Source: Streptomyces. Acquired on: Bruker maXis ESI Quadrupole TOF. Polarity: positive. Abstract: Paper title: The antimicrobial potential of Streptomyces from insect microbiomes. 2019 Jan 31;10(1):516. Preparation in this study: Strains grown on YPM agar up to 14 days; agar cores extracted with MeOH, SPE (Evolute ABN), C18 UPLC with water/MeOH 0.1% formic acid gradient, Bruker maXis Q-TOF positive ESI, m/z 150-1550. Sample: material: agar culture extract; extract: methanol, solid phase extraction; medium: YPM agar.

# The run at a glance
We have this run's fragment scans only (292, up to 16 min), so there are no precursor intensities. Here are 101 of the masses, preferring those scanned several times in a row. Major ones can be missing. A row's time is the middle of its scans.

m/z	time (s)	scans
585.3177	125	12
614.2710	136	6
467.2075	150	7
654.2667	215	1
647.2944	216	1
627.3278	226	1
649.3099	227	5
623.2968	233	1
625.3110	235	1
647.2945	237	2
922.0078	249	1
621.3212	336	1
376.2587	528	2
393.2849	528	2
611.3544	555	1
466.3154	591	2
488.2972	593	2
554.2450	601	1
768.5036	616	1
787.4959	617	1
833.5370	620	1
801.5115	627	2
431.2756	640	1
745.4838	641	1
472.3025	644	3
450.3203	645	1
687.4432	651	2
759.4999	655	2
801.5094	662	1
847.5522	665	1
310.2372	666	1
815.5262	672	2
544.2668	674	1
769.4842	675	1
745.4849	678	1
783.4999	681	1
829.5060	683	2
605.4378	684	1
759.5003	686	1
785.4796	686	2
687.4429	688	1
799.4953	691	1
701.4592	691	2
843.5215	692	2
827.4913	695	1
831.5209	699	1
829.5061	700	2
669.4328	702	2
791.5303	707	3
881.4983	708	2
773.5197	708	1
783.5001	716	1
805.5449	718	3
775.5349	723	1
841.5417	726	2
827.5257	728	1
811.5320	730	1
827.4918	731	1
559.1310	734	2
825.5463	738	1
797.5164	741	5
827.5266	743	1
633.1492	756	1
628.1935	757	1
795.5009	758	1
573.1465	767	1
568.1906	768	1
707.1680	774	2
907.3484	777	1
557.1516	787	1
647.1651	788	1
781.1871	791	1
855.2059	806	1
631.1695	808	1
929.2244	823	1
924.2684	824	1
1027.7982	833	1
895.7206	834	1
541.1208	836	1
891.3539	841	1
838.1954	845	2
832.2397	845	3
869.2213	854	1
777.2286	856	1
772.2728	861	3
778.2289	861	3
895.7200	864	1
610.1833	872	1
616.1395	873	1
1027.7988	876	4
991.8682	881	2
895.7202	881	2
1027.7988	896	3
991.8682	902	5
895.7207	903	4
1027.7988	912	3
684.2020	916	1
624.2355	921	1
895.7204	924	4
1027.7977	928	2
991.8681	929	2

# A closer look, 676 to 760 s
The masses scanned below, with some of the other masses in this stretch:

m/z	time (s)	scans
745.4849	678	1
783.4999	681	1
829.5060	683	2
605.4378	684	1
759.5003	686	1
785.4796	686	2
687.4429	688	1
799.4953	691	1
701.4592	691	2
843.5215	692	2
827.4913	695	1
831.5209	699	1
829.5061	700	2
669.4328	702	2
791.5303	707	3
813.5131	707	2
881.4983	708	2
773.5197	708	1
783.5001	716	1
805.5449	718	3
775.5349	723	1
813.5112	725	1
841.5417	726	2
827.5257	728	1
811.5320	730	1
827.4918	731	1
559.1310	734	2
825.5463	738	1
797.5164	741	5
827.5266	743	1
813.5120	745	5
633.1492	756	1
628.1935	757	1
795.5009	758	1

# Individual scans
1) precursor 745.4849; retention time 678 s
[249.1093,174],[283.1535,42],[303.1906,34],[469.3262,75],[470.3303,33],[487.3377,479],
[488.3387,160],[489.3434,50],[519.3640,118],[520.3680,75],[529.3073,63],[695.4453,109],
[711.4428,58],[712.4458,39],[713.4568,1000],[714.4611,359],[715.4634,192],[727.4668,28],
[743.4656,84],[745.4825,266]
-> No annotation.

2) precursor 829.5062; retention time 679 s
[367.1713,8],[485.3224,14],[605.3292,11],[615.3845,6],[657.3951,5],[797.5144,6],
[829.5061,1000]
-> Ion C45H74NaO12+, likely [M+Na]+ of C45H74O12; structure open. Estimated probability 0.86.

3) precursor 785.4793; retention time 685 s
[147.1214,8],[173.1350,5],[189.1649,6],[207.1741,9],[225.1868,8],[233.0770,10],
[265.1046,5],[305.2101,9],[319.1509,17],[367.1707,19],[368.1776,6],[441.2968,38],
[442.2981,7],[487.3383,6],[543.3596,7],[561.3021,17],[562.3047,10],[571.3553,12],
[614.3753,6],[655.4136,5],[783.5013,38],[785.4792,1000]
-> Best ion formula, uncertain: C43H70NaO11+. This scan alone may not settle the call. Estimated probability 0.71.
Structure candidates for C43H70O11 [M+Na]+, most likely first: CC(O)CC1OC2(CCC1C)OC1CCCC=CC=CCC(C)C(O)C(C)(O)C(=O)C(C)C(O)C(C)C(=O)C(C)C(O)C(C)C=CC(=O)OC(C1C)C2C 0.24; none of these 0.76
Peak assignments: m/z 785.4792 C43H70NaO11+ (precursor); m/z 571.3553 C30H51O10+; m/z 543.3596 C29H51O9+; m/z 233.0770 C11H14NaO4+; m/z 225.1868 C14H25O2+; m/z 189.1649 C14H21+; m/z 173.1350 C13H17+

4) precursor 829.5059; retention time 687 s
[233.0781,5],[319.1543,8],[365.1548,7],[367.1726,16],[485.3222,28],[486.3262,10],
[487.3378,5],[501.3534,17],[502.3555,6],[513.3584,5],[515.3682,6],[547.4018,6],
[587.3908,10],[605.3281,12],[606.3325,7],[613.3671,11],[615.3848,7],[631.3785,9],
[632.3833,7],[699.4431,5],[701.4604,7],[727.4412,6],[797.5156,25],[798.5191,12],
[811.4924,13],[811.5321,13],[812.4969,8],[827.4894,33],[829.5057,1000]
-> Best ion formula, uncertain: C45H74NaO12+. Estimated probability 0.53.
Peak assignments: m/z 829.5057 C45H74NaO12+ (precursor); m/z 811.4924 C45H72NaO11+ (H2O lost); m/z 515.3682 C30H52NaO5+; m/z 233.0781 C11H14NaO4+

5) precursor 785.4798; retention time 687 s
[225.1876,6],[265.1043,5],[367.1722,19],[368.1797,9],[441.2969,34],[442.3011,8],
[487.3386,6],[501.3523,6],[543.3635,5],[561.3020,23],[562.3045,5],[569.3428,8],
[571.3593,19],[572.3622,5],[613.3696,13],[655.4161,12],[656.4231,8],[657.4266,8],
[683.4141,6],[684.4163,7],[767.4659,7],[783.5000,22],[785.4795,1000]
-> Ion C43H70NaO11+, likely [M+Na]+ of C43H70O11; structure open. Estimated probability 0.73.
Structure candidates for C43H70O11 [M+Na]+, most likely first: CC(O)CC1OC2(CCC1C)OC1CCCC=CC=CCC(C)C(O)C(C)(O)C(=O)C(C)C(O)C(C)C(=O)C(C)C(O)C(C)C=CC(=O)OC(C1C)C2C 0.39; none of these 0.61
Peak assignments: m/z 785.4795 C43H70NaO11+ (precursor); m/z 767.4659 C43H68NaO10+ (H2O lost); m/z 501.3523 C29H50NaO5+; m/z 225.1876 C14H25O2+

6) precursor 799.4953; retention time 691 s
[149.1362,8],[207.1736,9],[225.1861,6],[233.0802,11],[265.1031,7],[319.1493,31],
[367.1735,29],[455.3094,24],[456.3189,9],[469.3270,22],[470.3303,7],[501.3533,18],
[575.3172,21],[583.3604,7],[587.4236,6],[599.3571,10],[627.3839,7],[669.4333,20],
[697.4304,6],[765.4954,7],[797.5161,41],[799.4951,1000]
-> Ion formula C44H72NaO11+; adduct and structure open. Estimated probability 0.94. Likely class: Macrolides and analogues.
Peak assignments: m/z 799.4951 C44H72NaO11+ (precursor); m/z 469.3270 C28H46NaO4+; m/z 455.3094 C27H44NaO4+; m/z 225.1861 C14H25O2+

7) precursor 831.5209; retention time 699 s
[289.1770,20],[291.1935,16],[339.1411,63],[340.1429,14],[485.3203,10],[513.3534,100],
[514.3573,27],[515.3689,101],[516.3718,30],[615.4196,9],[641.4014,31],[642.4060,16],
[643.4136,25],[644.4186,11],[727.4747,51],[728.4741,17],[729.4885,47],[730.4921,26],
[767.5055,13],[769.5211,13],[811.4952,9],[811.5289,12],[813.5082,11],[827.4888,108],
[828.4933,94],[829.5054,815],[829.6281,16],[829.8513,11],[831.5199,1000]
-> Best ion formula, uncertain: C45H76NaO12+. This ion alone may not settle the call.

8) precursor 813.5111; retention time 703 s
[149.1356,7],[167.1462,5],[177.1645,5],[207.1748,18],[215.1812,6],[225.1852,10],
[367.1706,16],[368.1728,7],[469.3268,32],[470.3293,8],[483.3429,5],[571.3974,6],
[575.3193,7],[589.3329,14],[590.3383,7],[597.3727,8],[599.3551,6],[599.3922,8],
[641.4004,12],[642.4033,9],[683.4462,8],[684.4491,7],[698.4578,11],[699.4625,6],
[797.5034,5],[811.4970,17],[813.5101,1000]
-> Tentatively oligomycin A, CCC1C=CC=CCC(C)C(O)C(C)(O)C(=O)C(C)C(O)C(C)C(=O)C(C)C(O)C(C)C=CC(=O)OC2C(C)C(CC1)OC1(CCC(C)C(CC(C)O)O1)C2C (C45H74O11, [M+Na]+). Estimated probability 0.58. Likely class: Macrolides and analogues.
Structure candidates for C45H74O11 [M+Na]+, most likely first: oligomycin A, CCC1C=CC=CCC(C)C(O)C(C)(O)C(=O)C(C)C(O)C(C)C(=O)C(C)C(O)C(C)C=CC(=O)OC2C(C)C(CC1)OC1(CCC(C)C(CC(C)O)O1)C2C 0.58; CCC1C=CC=CCC(C)C(O)C(C)(O)C(=O)C(C)C(O)C(C)C(=O)C(C)C(O)C(C)C=CC(=O)OC2C(C)C(CC1)OC1(CCCC(CC(C)O)O1)C2CC 0.04; CCC1C2CCC(C)C=CC=CCC(C)C(O)C(C)(O)C(=O)C(C)C(O)C(C)C(=O)C(C)C(O)C(C)C=CC(=O)OC1C(C)C1(CCC(C)C(CC(C)O)O1)O2 0.03; none of these 0.35
Peak assignments: m/z 813.5101 C45H74NaO11+ (precursor); m/z 597.3727 C34H54NaO7+; m/z 469.3268 C28H46NaO4+; m/z 215.1812 C16H23+; m/z 177.1645 C13H21+

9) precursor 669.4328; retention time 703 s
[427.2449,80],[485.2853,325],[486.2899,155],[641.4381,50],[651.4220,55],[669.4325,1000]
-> Neutral losses: H2O to 651.4220, CO to 641.4381. Tentative formulas, best first: C47H57O3+, score 0.12.

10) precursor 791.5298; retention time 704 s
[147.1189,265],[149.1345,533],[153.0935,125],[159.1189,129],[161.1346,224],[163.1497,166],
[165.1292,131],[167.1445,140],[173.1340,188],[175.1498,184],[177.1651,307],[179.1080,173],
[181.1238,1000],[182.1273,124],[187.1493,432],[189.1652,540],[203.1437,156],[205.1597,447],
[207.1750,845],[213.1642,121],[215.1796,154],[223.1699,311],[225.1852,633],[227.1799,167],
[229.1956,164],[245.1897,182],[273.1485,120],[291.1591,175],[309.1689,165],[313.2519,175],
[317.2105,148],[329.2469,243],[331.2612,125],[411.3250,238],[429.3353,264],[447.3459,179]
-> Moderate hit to oligomycin A, CCC1C=CC=CCC(C)C(O)C(C)(O)C(=O)C(C)C(O)C(C)C(=O)C(C)C(O)C(C)C=CC(=O)OC2C(C)C(CC1)OC1(CCC(C)C(CC(C)O)O1)C2C; C45H74O11 as [M+H]+. The formula is firmer than the structure. Belongs to Phenylpropanoids and polyketides / Macrolides and analogues.
Peak assignments: m/z 447.3459 C28H47O4+; m/z 429.3353 C28H45O3+; m/z 411.3250 C28H43O2+; m/z 329.2469 C22H33O2+; m/z 313.2519 C22H33O+; m/z 309.1689 C17H25O5+; m/z 291.1591 C17H23O4+; m/z 245.1897 C17H25O+; m/z 229.1956 C17H25+; m/z 225.1852 C14H25O2+; m/z 223.1699 C14H23O2+; m/z 207.1750 C14H23O+; m/z 205.1597 C14H21O+; m/z 189.1652 C14H21+; m/z 187.1493 C14H19+; m/z 181.1238 C11H17O2+; m/z 179.1080 C11H15O2+; m/z 177.1651 C13H21+; m/z 175.1498 C13H19+; m/z 167.1445 C11H19O+; m/z 165.1292 C11H17O+; m/z 163.1497 C12H19+; m/z 161.1346 C12H17+; m/z 149.1345 C11H17+; m/z 147.1189 C11H15+

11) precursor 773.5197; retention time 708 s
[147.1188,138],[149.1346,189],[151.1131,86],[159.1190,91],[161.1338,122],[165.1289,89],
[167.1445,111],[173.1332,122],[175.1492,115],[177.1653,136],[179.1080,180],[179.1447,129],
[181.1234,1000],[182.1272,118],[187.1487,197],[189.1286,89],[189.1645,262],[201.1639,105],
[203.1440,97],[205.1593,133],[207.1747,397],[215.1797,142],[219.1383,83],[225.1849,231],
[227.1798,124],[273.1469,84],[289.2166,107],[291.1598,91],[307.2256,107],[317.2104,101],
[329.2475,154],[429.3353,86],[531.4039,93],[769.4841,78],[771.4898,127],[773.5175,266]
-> Appears at about the same time as scan 10, and the two masses fit one molecule, C45H74O11, as [M+H]+ there and [M+H-H2O]+ here. So this ion is probably C45H73O10+.
Peak assignments: m/z 773.5175 C45H73O10+ (precursor); m/z 531.4039 C33H55O5+; m/z 429.3353 C28H45O3+; m/z 329.2475 C22H33O2+; m/z 317.2104 C20H29O3+; m/z 307.2256 C19H31O3+; m/z 291.1598 C17H23O4+; m/z 289.2166 C19H29O2+; m/z 273.1469 C17H21O3+; m/z 227.1798 C17H23+; m/z 225.1849 C14H25O2+; m/z 219.1383 C14H19O2+; m/z 215.1797 C16H23+; m/z 207.1747 C14H23O+; m/z 205.1593 C14H21O+; m/z 203.1440 C14H19O+; m/z 201.1639 C15H21+; m/z 189.1645 C14H21+; m/z 189.1286 C13H17O+; m/z 187.1487 C14H19+; m/z 181.1234 C11H17O2+; m/z 179.1447 C12H19O+; m/z 179.1080 C11H15O2+; m/z 177.1653 C13H21+; m/z 175.1492 C13H19+; m/z 173.1332 C13H17+; m/z 167.1445 C11H19O+; m/z 165.1289 C11H17O+; m/z 161.1338 C12H17+; m/z 159.1190 C12H15+; m/z 151.1131 C10H15O+; m/z 149.1346 C11H17+; m/z 147.1188 C11H15+

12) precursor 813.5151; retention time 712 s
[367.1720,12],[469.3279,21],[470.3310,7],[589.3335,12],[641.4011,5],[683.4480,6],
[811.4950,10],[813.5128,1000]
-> Tentatively oligomycin A, CCC1C=CC=CCC(C)C(O)C(C)(O)C(=O)C(C)C(O)C(C)C(=O)C(C)C(O)C(C)C=CC(=O)OC2C(C)C(CC1)OC1(CCC(C)C(CC(C)O)O1)C2C (C45H74O11, [M+Na]+). Estimated probability 0.68. Likely class: Macrolides and analogues.
Structure candidates for C45H74O11 [M+Na]+, most likely first: oligomycin A, CCC1C=CC=CCC(C)C(O)C(C)(O)C(=O)C(C)C(O)C(C)C(=O)C(C)C(O)C(C)C=CC(=O)OC2C(C)C(CC1)OC1(CCC(C)C(CC(C)O)O1)C2C 0.68; none of these 0.32

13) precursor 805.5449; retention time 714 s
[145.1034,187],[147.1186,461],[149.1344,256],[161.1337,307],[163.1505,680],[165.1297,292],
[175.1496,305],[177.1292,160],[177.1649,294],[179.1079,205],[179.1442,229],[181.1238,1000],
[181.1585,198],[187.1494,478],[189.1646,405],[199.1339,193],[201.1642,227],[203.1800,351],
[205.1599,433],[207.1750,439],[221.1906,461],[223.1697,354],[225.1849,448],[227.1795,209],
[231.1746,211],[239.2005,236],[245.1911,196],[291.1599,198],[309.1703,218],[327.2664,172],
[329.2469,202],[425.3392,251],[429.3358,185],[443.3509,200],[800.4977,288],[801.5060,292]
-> [M+H]+ of C46H76O11; a weak lead is Oligomycin F, CCC(O)CC1OC2(CCC1C)OC1CCC(CC)C=CC=CCC(C)C(O)C(C)(O)C(=O)C(C)C(O)C(C)C(=O)C(C)C(O)C(C)C=CC(=O)OC(C1C)C2C or something close to it. Estimated probability 0.50.
Structure candidates for C46H76O11 [M+H]+, most likely first: Oligomycin F, CCC(O)CC1OC2(CCC1C)OC1CCC(CC)C=CC=CCC(C)C(O)C(C)(O)C(=O)C(C)C(O)C(C)C(=O)C(C)C(O)C(C)C=CC(=O)OC(C1C)C2C 0.23; 44-Homooligomycin A, CCC1C=CC=CCC(C)C(O)C(C)(O)C(=O)C(C)C(O)C(C)C(=O)C(C)C(O)C(C)C=CC(=O)OC2C(C)C(CC1)OC1(CCC(C)C(CC(C)O)O1)C2CC 0.23; CCC1C=CC=CCC(C)C(O)C(C)(O)C(=O)C(C)C(O)C(C)C(=O)C(C)C(O)C(C)C=CC(=O)OC2C(C)C(CC1)OC1(CCC(C)C(CC(C)(C)O)O1)C2C 0.14; none of these 0.40
Peak assignments: m/z 443.3509 C29H47O3+; m/z 429.3358 C28H45O3+; m/z 425.3392 C29H45O2+; m/z 329.2469 C22H33O2+; m/z 327.2664 C23H35O+; m/z 309.1703 C17H25O5+; m/z 291.1599 C17H23O4+; m/z 245.1911 C17H25O+; m/z 239.2005 C15H27O2+; m/z 231.1746 C16H23O+; m/z 227.1795 C17H23+; m/z 225.1849 C14H25O2+; m/z 223.1697 C14H23O2+; m/z 221.1906 C15H25O+; m/z 207.1750 C14H23O+; m/z 205.1599 C14H21O+; m/z 203.1800 C15H23+; m/z 201.1642 C15H21+; m/z 199.1339 C11H19O3+; m/z 189.1646 C14H21+; m/z 187.1494 C14H19+; m/z 181.1585 C12H21O+; m/z 181.1238 C11H17O2+; m/z 179.1442 C12H19O+; m/z 179.1079 C11H15O2+; m/z 177.1649 C13H21+; m/z 177.1292 C12H17O+; m/z 175.1496 C13H19+; m/z 165.1297 C11H17O+; m/z 163.1505 C12H19+; m/z 161.1337 C12H17+; m/z 149.1344 C11H17+; m/z 147.1186 C11H15+; m/z 145.1034 C11H13+

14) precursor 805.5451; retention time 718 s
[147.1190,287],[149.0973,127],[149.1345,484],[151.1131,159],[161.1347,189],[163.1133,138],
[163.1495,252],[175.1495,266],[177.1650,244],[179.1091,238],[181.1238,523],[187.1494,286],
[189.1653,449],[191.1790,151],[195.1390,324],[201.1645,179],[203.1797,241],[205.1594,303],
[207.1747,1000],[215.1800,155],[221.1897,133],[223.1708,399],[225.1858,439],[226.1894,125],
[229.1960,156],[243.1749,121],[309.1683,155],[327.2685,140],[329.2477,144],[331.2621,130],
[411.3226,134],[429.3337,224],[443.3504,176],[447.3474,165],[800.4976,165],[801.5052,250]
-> [M+H]+ of C46H76O11; a weak lead is Oligomycin F, CCC(O)CC1OC2(CCC1C)OC1CCC(CC)C=CC=CCC(C)C(O)C(C)(O)C(=O)C(C)C(O)C(C)C(=O)C(C)C(O)C(C)C=CC(=O)OC(C1C)C2C or something close to it. Estimated probability 0.50. Likely class: Macrolides and analogues.
Structure candidates for C46H76O11 [M+H]+, most likely first: Oligomycin F, CCC(O)CC1OC2(CCC1C)OC1CCC(CC)C=CC=CCC(C)C(O)C(C)(O)C(=O)C(C)C(O)C(C)C(=O)C(C)C(O)C(C)C=CC(=O)OC(C1C)C2C 0.34; 44-Homooligomycin A, CCC1C=CC=CCC(C)C(O)C(C)(O)C(=O)C(C)C(O)C(C)C(=O)C(C)C(O)C(C)C=CC(=O)OC2C(C)C(CC1)OC1(CCC(C)C(CC(C)O)O1)C2CC 0.23; CCC1C=CC=CCC(C)C(O)C(C)(O)C(=O)C(C)C(O)C(C)C(=O)C(C)C(O)C(C)C=CC(=O)OC2C(C)C(CC1)OC1(CCC(C)C(CC(C)(C)O)O1)C2C 0.15; none of these 0.28
Peak assignments: m/z 447.3474 C28H47O4+; m/z 443.3504 C29H47O3+; m/z 429.3337 C28H45O3+; m/z 411.3226 C28H43O2+; m/z 331.2621 C22H35O2+; m/z 329.2477 C22H33O2+; m/z 327.2685 C23H35O+; m/z 243.1749 C17H23O+; m/z 229.1960 C17H25+; m/z 225.1858 C14H25O2+; m/z 223.1708 C14H23O2+; m/z 221.1897 C15H25O+; m/z 215.1800 C16H23+; m/z 207.1747 C14H23O+; m/z 205.1594 C14H21O+; m/z 203.1797 C15H23+; m/z 201.1645 C15H21+; m/z 195.1390 C12H19O2+; m/z 191.1790 C14H23+; m/z 189.1653 C14H21+; m/z 187.1494 C14H19+; m/z 181.1238 C11H17O2+; m/z 179.1091 C11H15O2+; m/z 177.1650 C13H21+; m/z 175.1495 C13H19+; m/z 163.1495 C12H19+; m/z 163.1133 C11H15O+; m/z 161.1347 C12H17+; m/z 151.1131 C10H15O+; m/z 149.1345 C11H17+; m/z 149.0973 C10H13O+; m/z 147.1190 C11H15+

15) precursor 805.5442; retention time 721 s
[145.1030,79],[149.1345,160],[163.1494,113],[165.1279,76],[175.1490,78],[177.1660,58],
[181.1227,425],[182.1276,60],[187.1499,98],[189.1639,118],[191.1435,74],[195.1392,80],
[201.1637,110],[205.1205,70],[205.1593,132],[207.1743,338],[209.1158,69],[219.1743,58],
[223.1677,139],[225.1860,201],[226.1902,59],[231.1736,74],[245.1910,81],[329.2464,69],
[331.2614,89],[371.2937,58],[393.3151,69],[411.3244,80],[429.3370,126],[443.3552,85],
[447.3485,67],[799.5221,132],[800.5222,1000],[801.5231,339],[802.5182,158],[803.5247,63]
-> Best ion formula, uncertain: C46H77O11+. Estimated probability 0.59.
Structure candidates for C46H76O11 [M+H]+, most likely first: Oligomycin F, CCC(O)CC1OC2(CCC1C)OC1CCC(CC)C=CC=CCC(C)C(O)C(C)(O)C(=O)C(C)C(O)C(C)C(=O)C(C)C(O)C(C)C=CC(=O)OC(C1C)C2C 0.39; 44-Homooligomycin A, CCC1C=CC=CCC(C)C(O)C(C)(O)C(=O)C(C)C(O)C(C)C(=O)C(C)C(O)C(C)C=CC(=O)OC2C(C)C(CC1)OC1(CCC(C)C(CC(C)O)O1)C2CC 0.10; none of these 0.51
Peak assignments: m/z 447.3485 C28H47O4+; m/z 443.3552 C29H47O3+; m/z 429.3370 C28H45O3+; m/z 411.3244 C28H43O2+; m/z 393.3151 C28H41O+; m/z 371.2937 C25H39O2+; m/z 331.2614 C22H35O2+; m/z 329.2464 C22H33O2+; m/z 245.1910 C17H25O+; m/z 231.1736 C16H23O+; m/z 225.1860 C14H25O2+; m/z 223.1677 C14H23O2+; m/z 219.1743 C15H23O+; m/z 209.1158 C12H17O3+; m/z 207.1743 C14H23O+; m/z 205.1593 C14H21O+; m/z 201.1637 C15H21+; m/z 195.1392 C12H19O2+; m/z 191.1435 C13H19O+; m/z 189.1639 C14H21+; m/z 187.1499 C14H19+; m/z 181.1227 C11H17O2+; m/z 177.1660 C13H21+; m/z 175.1490 C13H19+; m/z 165.1279 C11H17O+; m/z 163.1494 C12H19+; m/z 149.1345 C11H17+; m/z 145.1030 C11H13+

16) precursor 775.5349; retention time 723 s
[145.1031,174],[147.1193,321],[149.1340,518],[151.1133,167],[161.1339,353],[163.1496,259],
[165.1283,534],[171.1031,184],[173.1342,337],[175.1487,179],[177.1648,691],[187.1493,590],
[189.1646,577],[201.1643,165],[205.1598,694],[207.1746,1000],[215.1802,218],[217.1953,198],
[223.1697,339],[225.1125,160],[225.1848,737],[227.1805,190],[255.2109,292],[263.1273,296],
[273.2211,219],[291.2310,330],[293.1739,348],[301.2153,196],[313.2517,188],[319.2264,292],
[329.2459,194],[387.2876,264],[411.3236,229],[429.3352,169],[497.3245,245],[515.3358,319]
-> Likely Oligomycin C, CCC1C=CC=CCC(C)C(O)C(C)C(=O)C(C)C(O)C(C)C(=O)C(C)C(O)C(C)C=CC(=O)OC2C(C)C(CC1)OC1(CCC(C)C(CC(C)O)O1)C2C or a close isomer (C45H74O10, [M+H]+). Estimated probability 0.76.
Structure candidates, most likely first: Oligomycin C, CCC1C=CC=CCC(C)C(O)C(C)C(=O)C(C)C(O)C(C)C(=O)C(C)C(O)C(C)C=CC(=O)OC2C(C)C(CC1)OC1(CCC(C)C(CC(C)O)O1)C2C as [M+H]+ 0.37; CCC1C=CC=CCC(C)C(O)C(C)(O)C(=O)C(C)C(O)C(C)C(O)C(C)C(O)C(C)C=CC(=O)OC2C(C)C(CC1)OC1(CCC(C)C(CC(C)O)O1)C2C as [M+H-H2O]+ (in silico) 0.04; CCC1C=CC=CCC(C)CC(C)(O)C(=O)C(C)C(O)C(C)C(=O)C(C)C(O)C(C)C=CC(=O)OC2C(C)C(CC1)OC1(CCC(C)C(CC(C)O)O1)C2C as [M+H]+ (in silico) 0.03; none of these 0.56
Peak assignments: m/z 515.3358 C31H47O6+; m/z 497.3245 C31H45O5+; m/z 429.3352 C28H45O3+; m/z 411.3236 C28H43O2+; m/z 387.2876 C25H39O3+; m/z 329.2459 C22H33O2+; m/z 319.2264 C20H31O3+; m/z 313.2517 C22H33O+; m/z 301.2153 C20H29O2+; m/z 293.1739 C17H25O4+; m/z 291.2310 C19H31O2+; m/z 273.2211 C19H29O+; m/z 263.1273 C15H19O4+; m/z 255.2109 C19H27+; m/z 227.1805 C17H23+; m/z 225.1848 C14H25O2+; m/z 225.1125 C12H17O4+; m/z 223.1697 C14H23O2+; m/z 217.1953 C16H25+; m/z 215.1802 C16H23+; m/z 207.1746 C14H23O+; m/z 205.1598 C14H21O+; m/z 201.1643 C15H21+; m/z 189.1646 C14H21+; m/z 187.1493 C14H19+; m/z 177.1648 C13H21+; m/z 175.1487 C13H19+; m/z 173.1342 C13H17+; m/z 171.1031 C9H15O3+; m/z 165.1283 C11H17O+; m/z 163.1496 C12H19+; m/z 161.1339 C12H17+; m/z 151.1133 C10H15O+; m/z 149.1340 C11H17+; m/z 145.1031 C11H13+

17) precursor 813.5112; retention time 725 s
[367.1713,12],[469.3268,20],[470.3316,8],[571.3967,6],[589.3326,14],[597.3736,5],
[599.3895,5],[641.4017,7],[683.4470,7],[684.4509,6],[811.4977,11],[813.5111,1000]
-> Tentatively oligomycin A, CCC1C=CC=CCC(C)C(O)C(C)(O)C(=O)C(C)C(O)C(C)C(=O)C(C)C(O)C(C)C=CC(=O)OC2C(C)C(CC1)OC1(CCC(C)C(CC(C)O)O1)C2C (C45H74O11, [M+Na]+). Estimated probability 0.68. Likely class: Macrolides and analogues.
Structure candidates for C45H74O11 [M+Na]+, most likely first: oligomycin A, CCC1C=CC=CCC(C)C(O)C(C)(O)C(=O)C(C)C(O)C(C)C(=O)C(C)C(O)C(C)C=CC(=O)OC2C(C)C(CC1)OC1(CCC(C)C(CC(C)O)O1)C2C 0.68; none of these 0.32
Peak assignments: m/z 813.5111 C45H74NaO11+ (precursor); m/z 469.3268 C28H46NaO4+

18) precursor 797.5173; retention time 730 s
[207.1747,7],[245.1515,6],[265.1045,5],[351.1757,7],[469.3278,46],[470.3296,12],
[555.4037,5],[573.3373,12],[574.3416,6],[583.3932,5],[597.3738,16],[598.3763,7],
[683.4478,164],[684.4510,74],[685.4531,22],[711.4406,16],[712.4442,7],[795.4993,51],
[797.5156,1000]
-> Tentatively Oligomycin C, CCC1C=CC=CCC(C)C(O)C(C)C(=O)C(C)C(O)C(C)C(=O)C(C)C(O)C(C)C=CC(=O)OC2C(C)C(CC1)OC1(CCC(C)C(CC(C)O)O1)C2C (C45H74O10, [M+Na]+). Estimated probability 0.69. Likely class: Macrolides and analogues.
Structure candidates for C45H74O10 [M+Na]+, most likely first: Oligomycin C, CCC1C=CC=CCC(C)C(O)C(C)C(=O)C(C)C(O)C(C)C(=O)C(C)C(O)C(C)C=CC(=O)OC2C(C)C(CC1)OC1(CCC(C)C(CC(C)O)O1)C2C 0.69; none of these 0.31

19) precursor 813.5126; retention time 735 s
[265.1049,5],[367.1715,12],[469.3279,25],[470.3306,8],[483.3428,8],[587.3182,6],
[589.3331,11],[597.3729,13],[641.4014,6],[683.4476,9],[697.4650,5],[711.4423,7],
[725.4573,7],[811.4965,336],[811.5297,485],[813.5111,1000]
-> Ion formula C45H74NaO11+; adduct and structure open. This scan alone may not settle the call.

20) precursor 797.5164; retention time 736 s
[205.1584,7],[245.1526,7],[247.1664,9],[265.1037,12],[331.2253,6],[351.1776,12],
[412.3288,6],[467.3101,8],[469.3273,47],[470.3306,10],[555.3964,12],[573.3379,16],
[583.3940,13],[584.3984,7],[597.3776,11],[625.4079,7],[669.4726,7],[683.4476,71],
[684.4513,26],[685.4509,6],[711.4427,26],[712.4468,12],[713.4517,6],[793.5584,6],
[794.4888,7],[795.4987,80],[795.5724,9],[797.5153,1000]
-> Ion formula C45H74NaO10+; adduct and structure open. Estimated probability 0.97. Likely class: Macrolides and analogues.
Peak assignments: m/z 797.5153 C45H74NaO10+ (precursor); m/z 583.3940 C34H56NaO6+; m/z 555.3964 C31H55O8+; m/z 467.3101 C28H44NaO4+; m/z 247.1664 C14H24NaO2+

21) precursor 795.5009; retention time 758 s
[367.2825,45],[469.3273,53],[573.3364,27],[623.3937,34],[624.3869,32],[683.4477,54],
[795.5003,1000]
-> Best ion formula, uncertain: C45H72NaO10+. This ion alone may not settle the call. Estimated probability 0.87.
Peak assignments: m/z 795.5003 C45H72NaO10+ (precursor); m/z 573.3364 C31H50NaO8+

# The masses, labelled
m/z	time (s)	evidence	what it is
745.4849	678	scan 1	no label
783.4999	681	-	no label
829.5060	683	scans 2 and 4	probably C45H74O12 [M+Na]+
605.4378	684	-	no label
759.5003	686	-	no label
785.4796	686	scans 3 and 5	probably C43H70O11 [M+Na]+
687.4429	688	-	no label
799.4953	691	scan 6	C44H72NaO11+
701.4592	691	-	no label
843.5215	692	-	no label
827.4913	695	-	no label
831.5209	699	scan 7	tentatively C45H76NaO12+
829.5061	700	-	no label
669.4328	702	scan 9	no label
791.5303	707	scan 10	tentatively oligomycin A or an isomer, C45H74O11 [M+H]+
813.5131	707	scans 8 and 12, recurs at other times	tentatively oligomycin A, C45H74O11 [M+Na]+ (perhaps background, or a peak's tail)
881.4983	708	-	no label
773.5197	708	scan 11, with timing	probably [M+H-H2O]+ of the molecule that gives 791.5303 (tentatively oligomycin A or an isomer)
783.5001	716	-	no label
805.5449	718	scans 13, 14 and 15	tentatively Oligomycin F or an isomer, C46H76O11 [M+H]+
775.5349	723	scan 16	likely Oligomycin C or an isomer, C45H74O10 [M+H]+
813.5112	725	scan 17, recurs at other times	tentatively oligomycin A, C45H74O11 [M+Na]+ (perhaps background, or a peak's tail)
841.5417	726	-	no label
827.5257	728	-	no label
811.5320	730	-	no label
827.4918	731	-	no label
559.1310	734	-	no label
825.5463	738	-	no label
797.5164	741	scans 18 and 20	tentatively Oligomycin C, C45H74O10 [M+Na]+
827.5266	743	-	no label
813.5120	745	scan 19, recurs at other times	probably C45H74NaO11+ (perhaps background, or a peak's tail)
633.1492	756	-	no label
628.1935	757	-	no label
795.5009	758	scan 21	tentatively C45H72NaO10+

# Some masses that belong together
- At 707 s, 2 masses probably come from one molecule, tentatively oligomycin A or an isomer (C45H74O11): 791.5303 [M+H]+ and 773.5197 [M+H-H2O]+.